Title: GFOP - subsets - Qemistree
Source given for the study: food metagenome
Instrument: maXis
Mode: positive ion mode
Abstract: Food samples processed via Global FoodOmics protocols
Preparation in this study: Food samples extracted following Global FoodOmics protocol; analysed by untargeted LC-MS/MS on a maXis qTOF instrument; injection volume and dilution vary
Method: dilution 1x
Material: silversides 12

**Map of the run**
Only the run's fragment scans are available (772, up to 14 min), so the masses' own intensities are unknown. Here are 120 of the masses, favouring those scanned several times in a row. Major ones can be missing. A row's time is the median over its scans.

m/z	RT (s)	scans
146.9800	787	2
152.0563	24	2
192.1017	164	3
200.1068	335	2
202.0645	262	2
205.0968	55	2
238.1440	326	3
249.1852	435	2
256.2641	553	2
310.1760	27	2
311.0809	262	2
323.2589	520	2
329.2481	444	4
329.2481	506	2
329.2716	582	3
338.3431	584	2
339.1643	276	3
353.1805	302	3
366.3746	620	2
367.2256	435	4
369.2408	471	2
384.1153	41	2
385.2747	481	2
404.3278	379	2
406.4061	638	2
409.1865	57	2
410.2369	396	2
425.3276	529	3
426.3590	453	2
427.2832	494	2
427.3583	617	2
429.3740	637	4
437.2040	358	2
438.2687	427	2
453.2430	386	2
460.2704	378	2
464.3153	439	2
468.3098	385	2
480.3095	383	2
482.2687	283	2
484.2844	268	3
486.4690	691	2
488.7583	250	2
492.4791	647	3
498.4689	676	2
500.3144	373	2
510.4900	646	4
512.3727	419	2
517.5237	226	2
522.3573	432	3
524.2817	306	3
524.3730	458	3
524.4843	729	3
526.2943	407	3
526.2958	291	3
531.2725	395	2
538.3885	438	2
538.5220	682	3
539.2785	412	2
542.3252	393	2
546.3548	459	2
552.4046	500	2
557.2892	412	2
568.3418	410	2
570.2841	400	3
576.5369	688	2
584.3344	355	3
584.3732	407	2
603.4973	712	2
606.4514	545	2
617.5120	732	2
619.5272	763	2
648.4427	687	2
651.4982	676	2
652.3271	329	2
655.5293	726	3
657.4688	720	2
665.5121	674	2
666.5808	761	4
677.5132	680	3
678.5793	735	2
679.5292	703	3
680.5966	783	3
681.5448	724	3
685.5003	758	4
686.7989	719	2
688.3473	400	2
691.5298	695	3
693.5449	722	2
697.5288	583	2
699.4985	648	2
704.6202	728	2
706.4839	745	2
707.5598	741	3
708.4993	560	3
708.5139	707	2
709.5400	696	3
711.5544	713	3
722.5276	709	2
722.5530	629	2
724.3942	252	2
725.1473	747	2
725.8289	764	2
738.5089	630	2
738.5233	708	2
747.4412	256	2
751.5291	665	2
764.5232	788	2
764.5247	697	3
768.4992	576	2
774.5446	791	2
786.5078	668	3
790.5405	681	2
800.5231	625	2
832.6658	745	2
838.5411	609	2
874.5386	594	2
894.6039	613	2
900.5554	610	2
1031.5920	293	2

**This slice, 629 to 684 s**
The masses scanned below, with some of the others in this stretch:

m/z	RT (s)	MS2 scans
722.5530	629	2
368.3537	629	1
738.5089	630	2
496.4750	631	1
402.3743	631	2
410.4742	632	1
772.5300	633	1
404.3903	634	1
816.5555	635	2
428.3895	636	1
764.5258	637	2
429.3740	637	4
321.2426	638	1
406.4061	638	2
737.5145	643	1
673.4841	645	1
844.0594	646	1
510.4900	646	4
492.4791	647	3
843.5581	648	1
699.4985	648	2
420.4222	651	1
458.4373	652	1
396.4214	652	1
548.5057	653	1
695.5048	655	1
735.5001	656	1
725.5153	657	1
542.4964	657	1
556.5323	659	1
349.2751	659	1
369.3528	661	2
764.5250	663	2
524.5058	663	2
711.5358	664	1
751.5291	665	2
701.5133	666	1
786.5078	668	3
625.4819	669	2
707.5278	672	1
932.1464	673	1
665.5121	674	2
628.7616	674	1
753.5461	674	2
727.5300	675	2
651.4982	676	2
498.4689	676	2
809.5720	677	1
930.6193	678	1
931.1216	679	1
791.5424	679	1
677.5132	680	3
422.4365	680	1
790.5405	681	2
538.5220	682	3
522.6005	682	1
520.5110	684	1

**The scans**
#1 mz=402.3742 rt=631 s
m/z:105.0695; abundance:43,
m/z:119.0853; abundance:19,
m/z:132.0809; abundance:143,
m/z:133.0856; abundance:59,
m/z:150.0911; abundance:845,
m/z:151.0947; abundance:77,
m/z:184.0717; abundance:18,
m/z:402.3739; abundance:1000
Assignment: Likely formula C27H47NO ([M+H]+, ion C27H48NO+).
Possible structures for C27H47NO [M+H]+ (probability):
  N-octadecyl-3-phenylpropanamide, CCCCCCCCCCCCCCCCCCNC(=O)CCc1ccccc1 18%
  CCCCCCCCCCCCCCCCCCNC(=O)c1ccc(CC)cc1 (in silico) 11%
  other 71%
Fragment ions:
  105.0695 C8H9+
  132.0809 C9H10N+
  150.0911 C9H12NO+
  402.3739 C27H48NO+ (precursor)

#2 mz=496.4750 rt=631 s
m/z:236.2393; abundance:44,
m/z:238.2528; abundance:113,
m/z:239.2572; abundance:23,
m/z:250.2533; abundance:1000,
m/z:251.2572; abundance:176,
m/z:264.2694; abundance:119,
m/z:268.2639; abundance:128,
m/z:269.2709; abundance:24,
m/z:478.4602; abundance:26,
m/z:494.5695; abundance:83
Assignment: Tentatively the lipid Cer 31:1;O2 (C31H61NO3, [M+H]+).
Fragment ions:
  238.2528 C16H32N+
  250.2533 C17H32N+
  264.2694 C18H34N+
  268.2639 C17H34NO+

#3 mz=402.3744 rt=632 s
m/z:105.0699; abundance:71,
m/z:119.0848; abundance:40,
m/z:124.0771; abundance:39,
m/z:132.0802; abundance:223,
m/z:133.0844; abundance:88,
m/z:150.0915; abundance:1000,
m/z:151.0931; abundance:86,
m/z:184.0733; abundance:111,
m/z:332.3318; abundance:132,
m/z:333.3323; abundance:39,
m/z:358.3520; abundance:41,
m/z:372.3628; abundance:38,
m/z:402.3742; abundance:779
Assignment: Likely formula C27H47NO ([M+H]+, ion C27H48NO+).
Possible structures for C27H47NO [M+H]+ (probability):
  N-octadecyl-3-phenylpropanamide, CCCCCCCCCCCCCCCCCCNC(=O)CCc1ccccc1 18%
  CCCCCCCCCCCCCCCCCCNC(=O)c1ccc(CC)cc1 (in silico) 11%
  other 71%
Fragment ions:
  105.0699 C8H9+
  119.0848 C9H11+
  132.0802 C9H10N+
  150.0915 C9H12NO+
  332.3318 C23H42N+ (C4H6O lost)
  402.3742 C27H48NO+ (precursor)

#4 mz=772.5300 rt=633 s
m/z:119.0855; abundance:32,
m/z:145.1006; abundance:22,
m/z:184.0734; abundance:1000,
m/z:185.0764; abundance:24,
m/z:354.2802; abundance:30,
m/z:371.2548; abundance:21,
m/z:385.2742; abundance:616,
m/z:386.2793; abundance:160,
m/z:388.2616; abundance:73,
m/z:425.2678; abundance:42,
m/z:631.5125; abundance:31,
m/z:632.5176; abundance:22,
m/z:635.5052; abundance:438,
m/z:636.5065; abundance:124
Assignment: Composition C45H75NO7P+; not identified further. Likely class: Glycerophospholipids.
Fragment ions:
  184.0734 C5H15NO4P+
  385.2742 C25H37O3+
  635.5052 C42H67O4+

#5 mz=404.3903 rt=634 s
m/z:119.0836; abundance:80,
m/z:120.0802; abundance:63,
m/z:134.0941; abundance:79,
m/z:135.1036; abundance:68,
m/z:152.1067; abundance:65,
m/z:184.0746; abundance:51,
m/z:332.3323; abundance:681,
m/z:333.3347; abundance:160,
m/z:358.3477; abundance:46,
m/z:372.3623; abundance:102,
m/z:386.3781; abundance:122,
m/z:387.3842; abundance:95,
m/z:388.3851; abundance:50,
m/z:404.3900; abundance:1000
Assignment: Formula C27H49NO ([M+H]+), rings plus double bonds: 4. No structure assigned.
Fragment ions:
  120.0802 C8H10N+
  135.1036 C9H13N+•
  152.1067 C9H14NO+
  332.3323 C23H42N+ (C4H8O lost)
  358.3477 C25H44N+ (C2H6O lost)
  372.3623 C26H46N+ (CH4O lost)
  386.3781 C27H48N+ (H2O lost)
  387.3842 C27H49N+•
  404.3900 C27H50NO+ (precursor)

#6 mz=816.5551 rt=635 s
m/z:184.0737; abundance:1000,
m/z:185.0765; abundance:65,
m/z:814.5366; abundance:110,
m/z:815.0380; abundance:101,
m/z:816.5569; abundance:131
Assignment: Tentative composition C47H79NO8P+. Likely class: Glycerophospholipids.
Fragment ions:
  184.0737 C5H15NO4P+
  816.5569 C47H79NO8P+ (precursor)

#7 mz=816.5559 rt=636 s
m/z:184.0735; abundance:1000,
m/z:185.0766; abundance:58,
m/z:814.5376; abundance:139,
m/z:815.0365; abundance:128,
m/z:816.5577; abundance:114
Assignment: Tentative composition C47H79NO8P+. Likely class: Glycerophospholipids.
Fragment ions:
  184.0735 C5H15NO4P+
  816.5577 C47H79NO8P+ (precursor)

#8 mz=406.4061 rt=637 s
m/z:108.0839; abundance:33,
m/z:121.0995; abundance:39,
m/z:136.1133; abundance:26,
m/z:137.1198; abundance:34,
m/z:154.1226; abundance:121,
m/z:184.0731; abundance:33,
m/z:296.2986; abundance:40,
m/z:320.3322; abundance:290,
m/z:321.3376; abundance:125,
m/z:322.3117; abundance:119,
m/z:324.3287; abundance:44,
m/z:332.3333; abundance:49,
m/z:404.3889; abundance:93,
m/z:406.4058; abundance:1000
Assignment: Candidate ion formulas, none certain: C27H52NO+, score 0.73. The first would be C27H51NO as [M+H]+. If C27H52NO+: assigned product ions: 322.3117 C21H40NO+, 320.3322 C22H42N+, 154.1226 C9H16NO+. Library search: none.

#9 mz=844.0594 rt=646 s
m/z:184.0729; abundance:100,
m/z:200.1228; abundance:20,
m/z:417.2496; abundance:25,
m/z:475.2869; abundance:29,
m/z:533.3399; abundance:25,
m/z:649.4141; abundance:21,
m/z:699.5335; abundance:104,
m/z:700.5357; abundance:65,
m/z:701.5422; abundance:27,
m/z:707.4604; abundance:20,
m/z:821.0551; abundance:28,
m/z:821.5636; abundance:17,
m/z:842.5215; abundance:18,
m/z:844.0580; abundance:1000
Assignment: No formula scored well. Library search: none.

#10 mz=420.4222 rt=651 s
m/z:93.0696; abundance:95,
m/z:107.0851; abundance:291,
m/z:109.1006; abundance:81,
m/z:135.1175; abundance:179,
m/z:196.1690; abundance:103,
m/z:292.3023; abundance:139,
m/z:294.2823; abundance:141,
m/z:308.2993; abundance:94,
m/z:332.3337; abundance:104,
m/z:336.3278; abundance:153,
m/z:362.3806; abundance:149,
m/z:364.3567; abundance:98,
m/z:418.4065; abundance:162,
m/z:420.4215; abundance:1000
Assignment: Precursor loses C4H8 to 364.3567. Fragments with one fitting formula: 135.1175 C10H15+, 109.1006 C8H13+, 107.0851 C8H11+, 93.0696 C7H9+. Candidate ion formulas, none certain: C28H54NO+, score 0.47. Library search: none.

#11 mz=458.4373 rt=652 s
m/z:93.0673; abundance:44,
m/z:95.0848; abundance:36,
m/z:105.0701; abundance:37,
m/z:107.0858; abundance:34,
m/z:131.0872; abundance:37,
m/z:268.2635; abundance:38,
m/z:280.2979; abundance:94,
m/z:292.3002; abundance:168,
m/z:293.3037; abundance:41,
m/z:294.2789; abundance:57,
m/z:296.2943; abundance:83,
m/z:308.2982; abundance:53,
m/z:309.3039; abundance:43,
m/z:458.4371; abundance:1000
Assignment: Tentative composition C31H56NO+. This scan alone may not settle the call.
Fragment ions:
  95.0848 C7H11+
  105.0701 C8H9+
  107.0858 C8H11+
  268.2635 C17H34NO+
  280.2979 C19H38N+
  292.3002 C20H38N+
  294.2789 C19H36NO+
  296.2943 C19H38NO+
  458.4371 C31H56NO+ (precursor)

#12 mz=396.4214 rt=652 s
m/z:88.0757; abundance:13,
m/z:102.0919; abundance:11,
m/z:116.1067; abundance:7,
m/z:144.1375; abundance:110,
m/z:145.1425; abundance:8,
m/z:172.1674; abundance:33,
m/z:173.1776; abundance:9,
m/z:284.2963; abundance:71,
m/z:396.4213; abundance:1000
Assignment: Likely formula C26H53NO ([M+H]+, ion C26H54NO+). This scan alone may not settle the call.
Possible structures for C26H53NO [M+H]+ (probability):
  N-dodecyltetradecanamide, CCCCCCCCCCCCCC(=O)NCCCCCCCCCCCC 13%
  N-tetradecyldodecanamide, CCCCCCCCCCCCCCNC(=O)CCCCCCCCCCC 12%
  other 75%
Fragment ions:
  88.0757 C4H10NO+
  102.0919 C5H12NO+
  116.1067 C6H14NO+
  144.1375 C8H18NO+
  284.2963 C18H38NO+
  396.4213 C26H54NO+ (precursor)

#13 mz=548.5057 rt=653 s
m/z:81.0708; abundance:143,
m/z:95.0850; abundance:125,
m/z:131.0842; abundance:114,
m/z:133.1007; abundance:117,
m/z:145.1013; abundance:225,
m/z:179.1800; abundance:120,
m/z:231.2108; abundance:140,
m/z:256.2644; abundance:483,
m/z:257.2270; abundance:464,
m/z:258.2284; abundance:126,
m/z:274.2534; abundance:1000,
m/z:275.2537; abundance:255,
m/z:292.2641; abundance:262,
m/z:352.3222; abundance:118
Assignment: Likely formula C35H65NO3 ([M+H]+, ion C35H66NO3+). Likely class: Sphingolipids.
Fragment ions:
  81.0708 C6H9+
  95.0850 C7H11+
  133.1007 C10H13+
  145.1013 C11H13+
  179.1800 C13H23+
  231.2108 C17H27+
  256.2644 C16H34NO+
  257.2270 C19H29+
  274.2534 C19H32N+
  292.2641 C19H34NO+
  352.3222 C22H42NO2+

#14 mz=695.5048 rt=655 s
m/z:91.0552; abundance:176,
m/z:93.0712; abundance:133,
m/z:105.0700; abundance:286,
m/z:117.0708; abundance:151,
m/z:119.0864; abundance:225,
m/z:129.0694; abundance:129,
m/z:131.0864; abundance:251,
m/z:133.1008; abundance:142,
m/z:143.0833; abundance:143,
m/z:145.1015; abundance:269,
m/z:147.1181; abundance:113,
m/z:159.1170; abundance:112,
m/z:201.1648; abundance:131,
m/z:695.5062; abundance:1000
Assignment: Tentative composition C47H67O4+.
Fragment ions:
  91.0552 C7H7+
  105.0700 C8H9+
  117.0708 C9H9+
  119.0864 C9H11+
  129.0694 C10H9+
  131.0864 C10H11+
  133.1008 C10H13+
  145.1015 C11H13+
  159.1170 C12H15+
  201.1648 C15H21+
  695.5062 C47H67O4+ (precursor)

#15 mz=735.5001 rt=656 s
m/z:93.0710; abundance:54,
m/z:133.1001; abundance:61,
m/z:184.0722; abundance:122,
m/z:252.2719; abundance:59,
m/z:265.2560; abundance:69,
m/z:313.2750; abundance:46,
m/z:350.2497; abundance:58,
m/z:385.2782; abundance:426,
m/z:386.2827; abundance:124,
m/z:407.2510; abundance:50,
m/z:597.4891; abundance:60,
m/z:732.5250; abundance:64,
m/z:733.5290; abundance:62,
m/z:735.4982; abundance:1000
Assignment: Composition C42H72O8P+; not identified further. This scan alone may not settle the call.

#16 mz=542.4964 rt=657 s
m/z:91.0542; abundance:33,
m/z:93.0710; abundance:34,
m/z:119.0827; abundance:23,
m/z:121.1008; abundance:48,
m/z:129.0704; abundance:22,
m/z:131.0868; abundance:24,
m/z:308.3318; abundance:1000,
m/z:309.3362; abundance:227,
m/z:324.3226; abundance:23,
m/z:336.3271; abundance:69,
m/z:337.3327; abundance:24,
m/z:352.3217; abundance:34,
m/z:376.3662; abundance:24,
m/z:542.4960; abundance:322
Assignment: Tentative composition C36H64NO2+.
Fragment ions:
  121.1008 C9H13+
  308.3318 C21H42N+
  336.3271 C22H42NO+
  542.4960 C36H64NO2+ (precursor)

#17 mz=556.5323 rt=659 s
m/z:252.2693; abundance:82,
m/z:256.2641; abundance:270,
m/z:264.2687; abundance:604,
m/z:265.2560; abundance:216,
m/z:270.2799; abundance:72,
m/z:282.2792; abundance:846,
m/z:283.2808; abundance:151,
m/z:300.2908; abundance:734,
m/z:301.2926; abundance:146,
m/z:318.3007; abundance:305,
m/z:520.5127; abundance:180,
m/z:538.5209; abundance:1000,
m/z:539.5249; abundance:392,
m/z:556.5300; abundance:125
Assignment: Composition C34H70NO4+; not identified further. Likely class: Sphingolipids.
Fragment ions:
  252.2693 C17H34N+
  256.2641 C16H34NO+
  264.2687 C18H34N+
  270.2799 C17H36NO+
  282.2792 C18H36NO+
  300.2908 C18H38NO2+
  318.3007 C18H40NO3+
  538.5209 C34H68NO3+ (H2O lost)
  556.5300 C34H70NO4+ (precursor)

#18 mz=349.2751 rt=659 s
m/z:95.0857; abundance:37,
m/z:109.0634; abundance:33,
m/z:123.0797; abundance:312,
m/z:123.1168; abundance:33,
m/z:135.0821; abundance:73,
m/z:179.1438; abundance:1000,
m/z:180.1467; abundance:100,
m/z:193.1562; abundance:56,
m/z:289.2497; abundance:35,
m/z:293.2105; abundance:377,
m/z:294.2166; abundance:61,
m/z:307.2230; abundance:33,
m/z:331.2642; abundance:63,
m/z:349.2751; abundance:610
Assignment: [M+H]+ of C22H36O3; a weak lead is 12,15-Epoxy-13,14-dimethyleicosa-10,12,14-trienoic acid, CCCCCc1oc(C=CCCCCCCCCC(=O)O)c(C)c1C or something close to it.
Possible structures for C22H36O3 [M+H]+ (probability):
  12,15-Epoxy-13,14-dimethyleicosa-10,12,14-trienoic acid, CCCCCc1oc(C=CCCCCCCCCC(=O)O)c(C)c1C 32%
  other 68%
Fragment ions:
  123.0797 C8H11O+
  179.1438 C12H19O+
  293.2105 C18H29O3+ (C4H8 lost)
  331.2642 C22H35O2+ (H2O lost)
  349.2751 C22H37O3+ (precursor)

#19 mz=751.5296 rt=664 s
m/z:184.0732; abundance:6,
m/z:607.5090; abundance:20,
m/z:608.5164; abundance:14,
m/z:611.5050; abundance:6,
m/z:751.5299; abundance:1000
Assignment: Likely formula C41H77O8P ([M+Na]+, ion C41H77NaO8P+). This scan alone may not settle the call.
Fragment ions:
  611.5050 C40H67O4+
  751.5299 C41H77NaO8P+ (precursor)

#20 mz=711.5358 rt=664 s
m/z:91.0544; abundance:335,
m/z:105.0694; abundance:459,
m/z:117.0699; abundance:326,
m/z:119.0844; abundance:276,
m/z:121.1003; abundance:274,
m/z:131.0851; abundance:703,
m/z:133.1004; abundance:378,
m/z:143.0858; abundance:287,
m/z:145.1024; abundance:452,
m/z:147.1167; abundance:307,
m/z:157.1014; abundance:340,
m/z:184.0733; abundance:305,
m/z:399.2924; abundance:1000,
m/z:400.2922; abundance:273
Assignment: Fragments with one fitting formula: 157.1014 C12H13+, 147.1167 C11H15+, 143.0858 C11H11+, 133.1004 C10H13+, 131.0851 C10H11+, 121.1003 C9H13+, 117.0699 C9H9+, 105.0694 C8H9+, 91.0544 C7H7+. Commonly read as 91.0544 (benzyl or tropylium), though other structures fit. No formula scored well. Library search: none.

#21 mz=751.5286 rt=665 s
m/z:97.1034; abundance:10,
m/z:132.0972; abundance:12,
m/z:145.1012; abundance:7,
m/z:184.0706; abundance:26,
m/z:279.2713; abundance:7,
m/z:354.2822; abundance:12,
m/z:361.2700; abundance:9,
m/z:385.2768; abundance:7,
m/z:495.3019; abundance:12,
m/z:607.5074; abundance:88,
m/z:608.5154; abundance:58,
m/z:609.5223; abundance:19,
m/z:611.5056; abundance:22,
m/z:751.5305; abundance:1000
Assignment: Fragments with one fitting formula: 145.1012 C11H13+. No formula scored well. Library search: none.

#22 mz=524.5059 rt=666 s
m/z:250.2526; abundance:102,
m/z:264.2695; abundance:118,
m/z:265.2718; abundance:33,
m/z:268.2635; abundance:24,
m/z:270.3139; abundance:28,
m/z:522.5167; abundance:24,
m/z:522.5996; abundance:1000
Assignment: Composition C33H66NO3+; not identified further. Much of the strong signal is not assigned to this ion.

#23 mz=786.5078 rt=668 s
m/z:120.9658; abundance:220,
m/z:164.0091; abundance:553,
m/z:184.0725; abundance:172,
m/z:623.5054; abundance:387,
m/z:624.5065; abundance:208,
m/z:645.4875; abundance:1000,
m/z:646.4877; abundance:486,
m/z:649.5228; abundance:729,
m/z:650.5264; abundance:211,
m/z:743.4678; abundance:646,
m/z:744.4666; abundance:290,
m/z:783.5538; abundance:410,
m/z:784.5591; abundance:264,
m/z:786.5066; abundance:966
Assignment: Tentative composition C43H74NNaO8P+.

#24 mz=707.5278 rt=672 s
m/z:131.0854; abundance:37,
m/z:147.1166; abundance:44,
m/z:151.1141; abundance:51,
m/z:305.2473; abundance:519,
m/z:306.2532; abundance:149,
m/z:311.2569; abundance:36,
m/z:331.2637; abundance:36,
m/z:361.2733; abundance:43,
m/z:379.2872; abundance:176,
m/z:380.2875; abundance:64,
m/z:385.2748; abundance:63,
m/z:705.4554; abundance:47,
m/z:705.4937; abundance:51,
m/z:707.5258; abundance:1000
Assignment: Fragments with one fitting formula: 147.1166 C11H15+, 131.0854 C10H11+. No formula scored well. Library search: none.

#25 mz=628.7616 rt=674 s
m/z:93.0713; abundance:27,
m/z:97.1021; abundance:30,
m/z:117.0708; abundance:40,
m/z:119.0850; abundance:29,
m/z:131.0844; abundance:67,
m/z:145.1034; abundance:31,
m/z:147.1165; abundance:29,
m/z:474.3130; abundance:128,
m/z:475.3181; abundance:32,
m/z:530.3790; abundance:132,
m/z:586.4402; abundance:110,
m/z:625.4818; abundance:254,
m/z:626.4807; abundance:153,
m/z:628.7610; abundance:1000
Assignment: Fragments with one fitting formula: 147.1165 C11H15+, 119.0850 C9H11+, 117.0708 C9H9+, 97.1021 C7H13+. No formula scored well. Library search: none.

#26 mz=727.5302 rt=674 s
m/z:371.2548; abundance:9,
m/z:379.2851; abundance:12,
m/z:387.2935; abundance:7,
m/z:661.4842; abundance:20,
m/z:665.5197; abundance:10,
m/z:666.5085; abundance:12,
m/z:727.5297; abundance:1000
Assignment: Tentative composition C41H76O8P+. This scan alone may not settle the call.

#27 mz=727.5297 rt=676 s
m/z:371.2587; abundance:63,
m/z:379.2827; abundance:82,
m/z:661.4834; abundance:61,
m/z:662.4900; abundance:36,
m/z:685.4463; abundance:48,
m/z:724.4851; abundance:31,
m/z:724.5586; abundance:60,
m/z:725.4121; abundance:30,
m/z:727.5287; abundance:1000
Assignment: Likely formula C41H75O8P ([M+H]+, ion C41H76O8P+). Likely class: Glycerophospholipids. This scan alone may not settle the call.
Fragment ions:
  371.2587 C24H35O3+
  379.2827 C23H39O4+
  661.4834 C36H70O8P+ (C5H6 lost)
  727.5287 C41H76O8P+ (precursor)

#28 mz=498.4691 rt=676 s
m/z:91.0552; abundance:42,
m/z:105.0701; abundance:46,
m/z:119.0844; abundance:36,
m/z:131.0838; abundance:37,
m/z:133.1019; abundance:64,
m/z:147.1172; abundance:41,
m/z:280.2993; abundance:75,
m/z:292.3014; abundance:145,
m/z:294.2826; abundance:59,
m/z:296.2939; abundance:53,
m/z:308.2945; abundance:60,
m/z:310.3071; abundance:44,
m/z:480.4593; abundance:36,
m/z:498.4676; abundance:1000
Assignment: Tentative composition C34H60NO+.
Fragment ions:
  91.0552 C7H7+
  105.0701 C8H9+
  119.0844 C9H11+
  133.1019 C10H13+
  147.1172 C11H15+
  280.2993 C19H38N+
  292.3014 C20H38N+
  296.2939 C19H38NO+
  308.2945 C20H38NO+
  498.4676 C34H60NO+ (precursor)

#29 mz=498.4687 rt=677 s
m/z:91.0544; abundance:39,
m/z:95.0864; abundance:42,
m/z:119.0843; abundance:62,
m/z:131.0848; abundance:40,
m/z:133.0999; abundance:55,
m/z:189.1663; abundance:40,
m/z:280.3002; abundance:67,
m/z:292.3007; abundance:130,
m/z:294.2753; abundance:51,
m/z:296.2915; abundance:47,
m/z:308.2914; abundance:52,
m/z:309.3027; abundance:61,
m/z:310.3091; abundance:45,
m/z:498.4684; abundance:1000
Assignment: Tentative composition C34H60NO+.
Fragment ions:
  91.0544 C7H7+
  95.0864 C7H11+
  119.0843 C9H11+
  131.0848 C10H11+
  133.0999 C10H13+
  280.3002 C19H38N+
  292.3007 C20H38N+
  310.3091 C20H40NO+
  498.4684 C34H60NO+ (precursor)

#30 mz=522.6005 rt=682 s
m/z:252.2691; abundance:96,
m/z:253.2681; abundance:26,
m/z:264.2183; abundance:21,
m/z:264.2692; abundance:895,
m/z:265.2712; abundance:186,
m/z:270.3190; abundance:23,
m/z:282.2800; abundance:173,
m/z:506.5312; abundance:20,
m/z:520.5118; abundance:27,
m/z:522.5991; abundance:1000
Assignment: Candidate ion formulas, none certain: C36H76N+, score 0.37. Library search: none.

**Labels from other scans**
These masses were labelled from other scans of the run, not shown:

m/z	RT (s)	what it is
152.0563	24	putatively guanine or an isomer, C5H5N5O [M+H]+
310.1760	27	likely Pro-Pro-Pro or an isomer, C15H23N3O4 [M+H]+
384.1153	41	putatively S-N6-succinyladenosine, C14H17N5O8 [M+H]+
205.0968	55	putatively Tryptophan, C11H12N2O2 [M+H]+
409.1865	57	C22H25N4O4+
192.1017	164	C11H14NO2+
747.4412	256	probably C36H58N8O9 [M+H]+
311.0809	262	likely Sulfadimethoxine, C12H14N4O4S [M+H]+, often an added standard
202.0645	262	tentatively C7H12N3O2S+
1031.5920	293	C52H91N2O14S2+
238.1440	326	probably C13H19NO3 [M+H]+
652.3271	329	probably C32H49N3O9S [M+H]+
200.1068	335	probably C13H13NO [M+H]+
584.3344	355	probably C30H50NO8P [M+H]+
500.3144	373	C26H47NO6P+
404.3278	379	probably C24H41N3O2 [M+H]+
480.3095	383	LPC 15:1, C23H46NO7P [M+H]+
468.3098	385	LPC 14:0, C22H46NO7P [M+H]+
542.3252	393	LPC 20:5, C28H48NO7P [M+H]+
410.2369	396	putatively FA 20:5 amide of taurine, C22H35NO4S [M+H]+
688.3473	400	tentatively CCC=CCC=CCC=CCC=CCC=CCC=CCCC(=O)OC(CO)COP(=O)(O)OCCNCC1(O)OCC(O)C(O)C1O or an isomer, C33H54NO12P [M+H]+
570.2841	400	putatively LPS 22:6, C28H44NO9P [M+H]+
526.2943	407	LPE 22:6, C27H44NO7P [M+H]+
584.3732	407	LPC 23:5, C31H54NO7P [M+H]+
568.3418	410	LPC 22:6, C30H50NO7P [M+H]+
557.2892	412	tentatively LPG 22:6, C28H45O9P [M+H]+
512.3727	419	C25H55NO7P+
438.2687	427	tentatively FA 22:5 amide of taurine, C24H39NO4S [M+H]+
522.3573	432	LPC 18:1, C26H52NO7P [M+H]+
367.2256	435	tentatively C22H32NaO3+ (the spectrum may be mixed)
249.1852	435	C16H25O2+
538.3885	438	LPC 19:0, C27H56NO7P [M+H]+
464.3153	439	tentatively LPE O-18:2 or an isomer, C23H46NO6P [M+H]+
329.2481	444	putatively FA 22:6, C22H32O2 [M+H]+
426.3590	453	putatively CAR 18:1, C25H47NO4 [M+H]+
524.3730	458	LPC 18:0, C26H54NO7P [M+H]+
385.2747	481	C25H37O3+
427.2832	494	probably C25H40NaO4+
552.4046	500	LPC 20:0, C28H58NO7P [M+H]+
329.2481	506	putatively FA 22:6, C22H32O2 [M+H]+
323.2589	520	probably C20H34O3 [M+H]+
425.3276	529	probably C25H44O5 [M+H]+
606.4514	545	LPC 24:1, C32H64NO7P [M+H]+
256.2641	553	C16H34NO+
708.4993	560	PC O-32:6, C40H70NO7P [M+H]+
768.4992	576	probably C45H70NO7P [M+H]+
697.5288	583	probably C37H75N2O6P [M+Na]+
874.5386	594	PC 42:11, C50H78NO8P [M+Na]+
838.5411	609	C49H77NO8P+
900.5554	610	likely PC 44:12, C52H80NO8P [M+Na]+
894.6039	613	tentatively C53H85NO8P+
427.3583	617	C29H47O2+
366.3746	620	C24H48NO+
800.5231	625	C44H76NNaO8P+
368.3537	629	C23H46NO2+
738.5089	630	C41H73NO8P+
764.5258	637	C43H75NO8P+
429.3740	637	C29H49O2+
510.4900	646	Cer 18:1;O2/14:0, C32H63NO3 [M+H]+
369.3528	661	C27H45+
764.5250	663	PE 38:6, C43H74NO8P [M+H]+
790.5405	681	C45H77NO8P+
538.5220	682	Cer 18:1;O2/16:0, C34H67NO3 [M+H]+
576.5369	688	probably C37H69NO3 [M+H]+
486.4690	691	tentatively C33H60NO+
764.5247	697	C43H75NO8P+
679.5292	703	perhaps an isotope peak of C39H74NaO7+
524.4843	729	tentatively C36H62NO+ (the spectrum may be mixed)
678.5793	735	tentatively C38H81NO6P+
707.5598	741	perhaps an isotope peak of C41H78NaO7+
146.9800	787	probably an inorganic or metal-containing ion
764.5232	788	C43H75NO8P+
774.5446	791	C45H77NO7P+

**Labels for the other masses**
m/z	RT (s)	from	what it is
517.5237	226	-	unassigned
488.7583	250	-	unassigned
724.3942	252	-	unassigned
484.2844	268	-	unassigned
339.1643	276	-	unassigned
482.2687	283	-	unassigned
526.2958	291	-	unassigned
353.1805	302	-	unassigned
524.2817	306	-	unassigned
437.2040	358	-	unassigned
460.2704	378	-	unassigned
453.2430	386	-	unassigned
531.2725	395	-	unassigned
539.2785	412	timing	probably [M+H-H2O]+ of the molecule that gives 557.2892 (tentatively LPG 22:6)
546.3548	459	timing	probably [M+Na]+ of the molecule that gives 524.3730 (LPC 18:0)
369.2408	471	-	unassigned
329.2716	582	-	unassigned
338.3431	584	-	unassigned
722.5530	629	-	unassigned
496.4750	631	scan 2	tentatively Cer 31:1;O2, C31H61NO3 [M+H]+
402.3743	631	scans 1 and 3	probably C27H47NO [M+H]+
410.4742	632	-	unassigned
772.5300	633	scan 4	C45H75NO7P+
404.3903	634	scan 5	probably C27H49NO [M+H]+
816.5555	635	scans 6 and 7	tentatively C47H79NO8P+
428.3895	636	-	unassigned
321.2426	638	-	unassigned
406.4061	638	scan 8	unassigned
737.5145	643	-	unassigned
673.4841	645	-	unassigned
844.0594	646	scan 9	unassigned
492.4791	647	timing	probably [M+H-H2O]+ of the molecule that gives 510.4900 (Cer 18:1;O2/14:0)
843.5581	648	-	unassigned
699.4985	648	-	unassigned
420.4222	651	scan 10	unassigned
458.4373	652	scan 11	tentatively C31H56NO+
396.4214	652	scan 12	probably C26H53NO [M+H]+
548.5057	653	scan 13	probably C35H65NO3 [M+H]+
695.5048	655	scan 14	tentatively C47H67O4+
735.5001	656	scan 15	probably C42H72O8P+
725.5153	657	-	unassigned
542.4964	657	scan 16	tentatively C36H64NO2+
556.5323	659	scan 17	C34H70NO4+
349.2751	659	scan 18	tentatively 12,15-Epoxy-13,14-dimethyleicosa-10,12,14-trienoic acid or an isomer, C22H36O3 [M+H]+
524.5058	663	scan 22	probably C33H66NO3+ (the spectrum may be mixed)
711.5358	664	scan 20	unassigned
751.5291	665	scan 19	probably C41H77O8P [M+Na]+
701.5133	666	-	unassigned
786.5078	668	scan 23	tentatively C43H74NNaO8P+
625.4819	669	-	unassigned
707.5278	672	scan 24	unassigned
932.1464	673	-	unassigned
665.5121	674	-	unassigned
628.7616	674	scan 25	unassigned
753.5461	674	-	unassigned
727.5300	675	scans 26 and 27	probably C41H75O8P [M+H]+
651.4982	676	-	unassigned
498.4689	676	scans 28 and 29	tentatively C34H60NO+
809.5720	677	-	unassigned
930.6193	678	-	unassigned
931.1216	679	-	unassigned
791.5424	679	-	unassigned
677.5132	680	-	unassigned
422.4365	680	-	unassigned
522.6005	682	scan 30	unassigned
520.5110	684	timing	probably [M+H-H2O]+ of the molecule that gives 538.5220 (Cer 18:1;O2/16:0)
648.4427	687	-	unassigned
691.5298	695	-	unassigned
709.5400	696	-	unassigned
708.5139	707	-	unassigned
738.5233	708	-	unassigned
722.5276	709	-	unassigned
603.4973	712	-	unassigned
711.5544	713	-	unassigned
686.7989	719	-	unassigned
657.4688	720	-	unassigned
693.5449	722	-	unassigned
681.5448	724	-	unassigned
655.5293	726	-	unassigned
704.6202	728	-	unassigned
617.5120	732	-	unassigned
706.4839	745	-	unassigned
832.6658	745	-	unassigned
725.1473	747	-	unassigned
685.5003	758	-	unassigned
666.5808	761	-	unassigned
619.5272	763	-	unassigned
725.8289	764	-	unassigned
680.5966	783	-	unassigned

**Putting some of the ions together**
- At 412 s, 2 masses probably come from one molecule, tentatively LPG 22:6 (C28H45O9P): 557.2892 [M+H]+ and 539.2785 [M+H-H2O]+.
- At 458 s, 2 masses probably come from one molecule, LPC 18:0 (C26H54NO7P): 524.3730 [M+H]+ and 546.3548 [M+Na]+.
- At 646 s, 2 masses probably come from one molecule, Cer 18:1;O2/14:0 (C32H63NO3): 510.4900 [M+H]+ and 492.4791 [M+H-H2O]+.
- At 682 s, 2 masses probably come from one molecule, Cer 18:1;O2/16:0 (C34H67NO3): 538.5220 [M+H]+ and 520.5110 [M+H-H2O]+.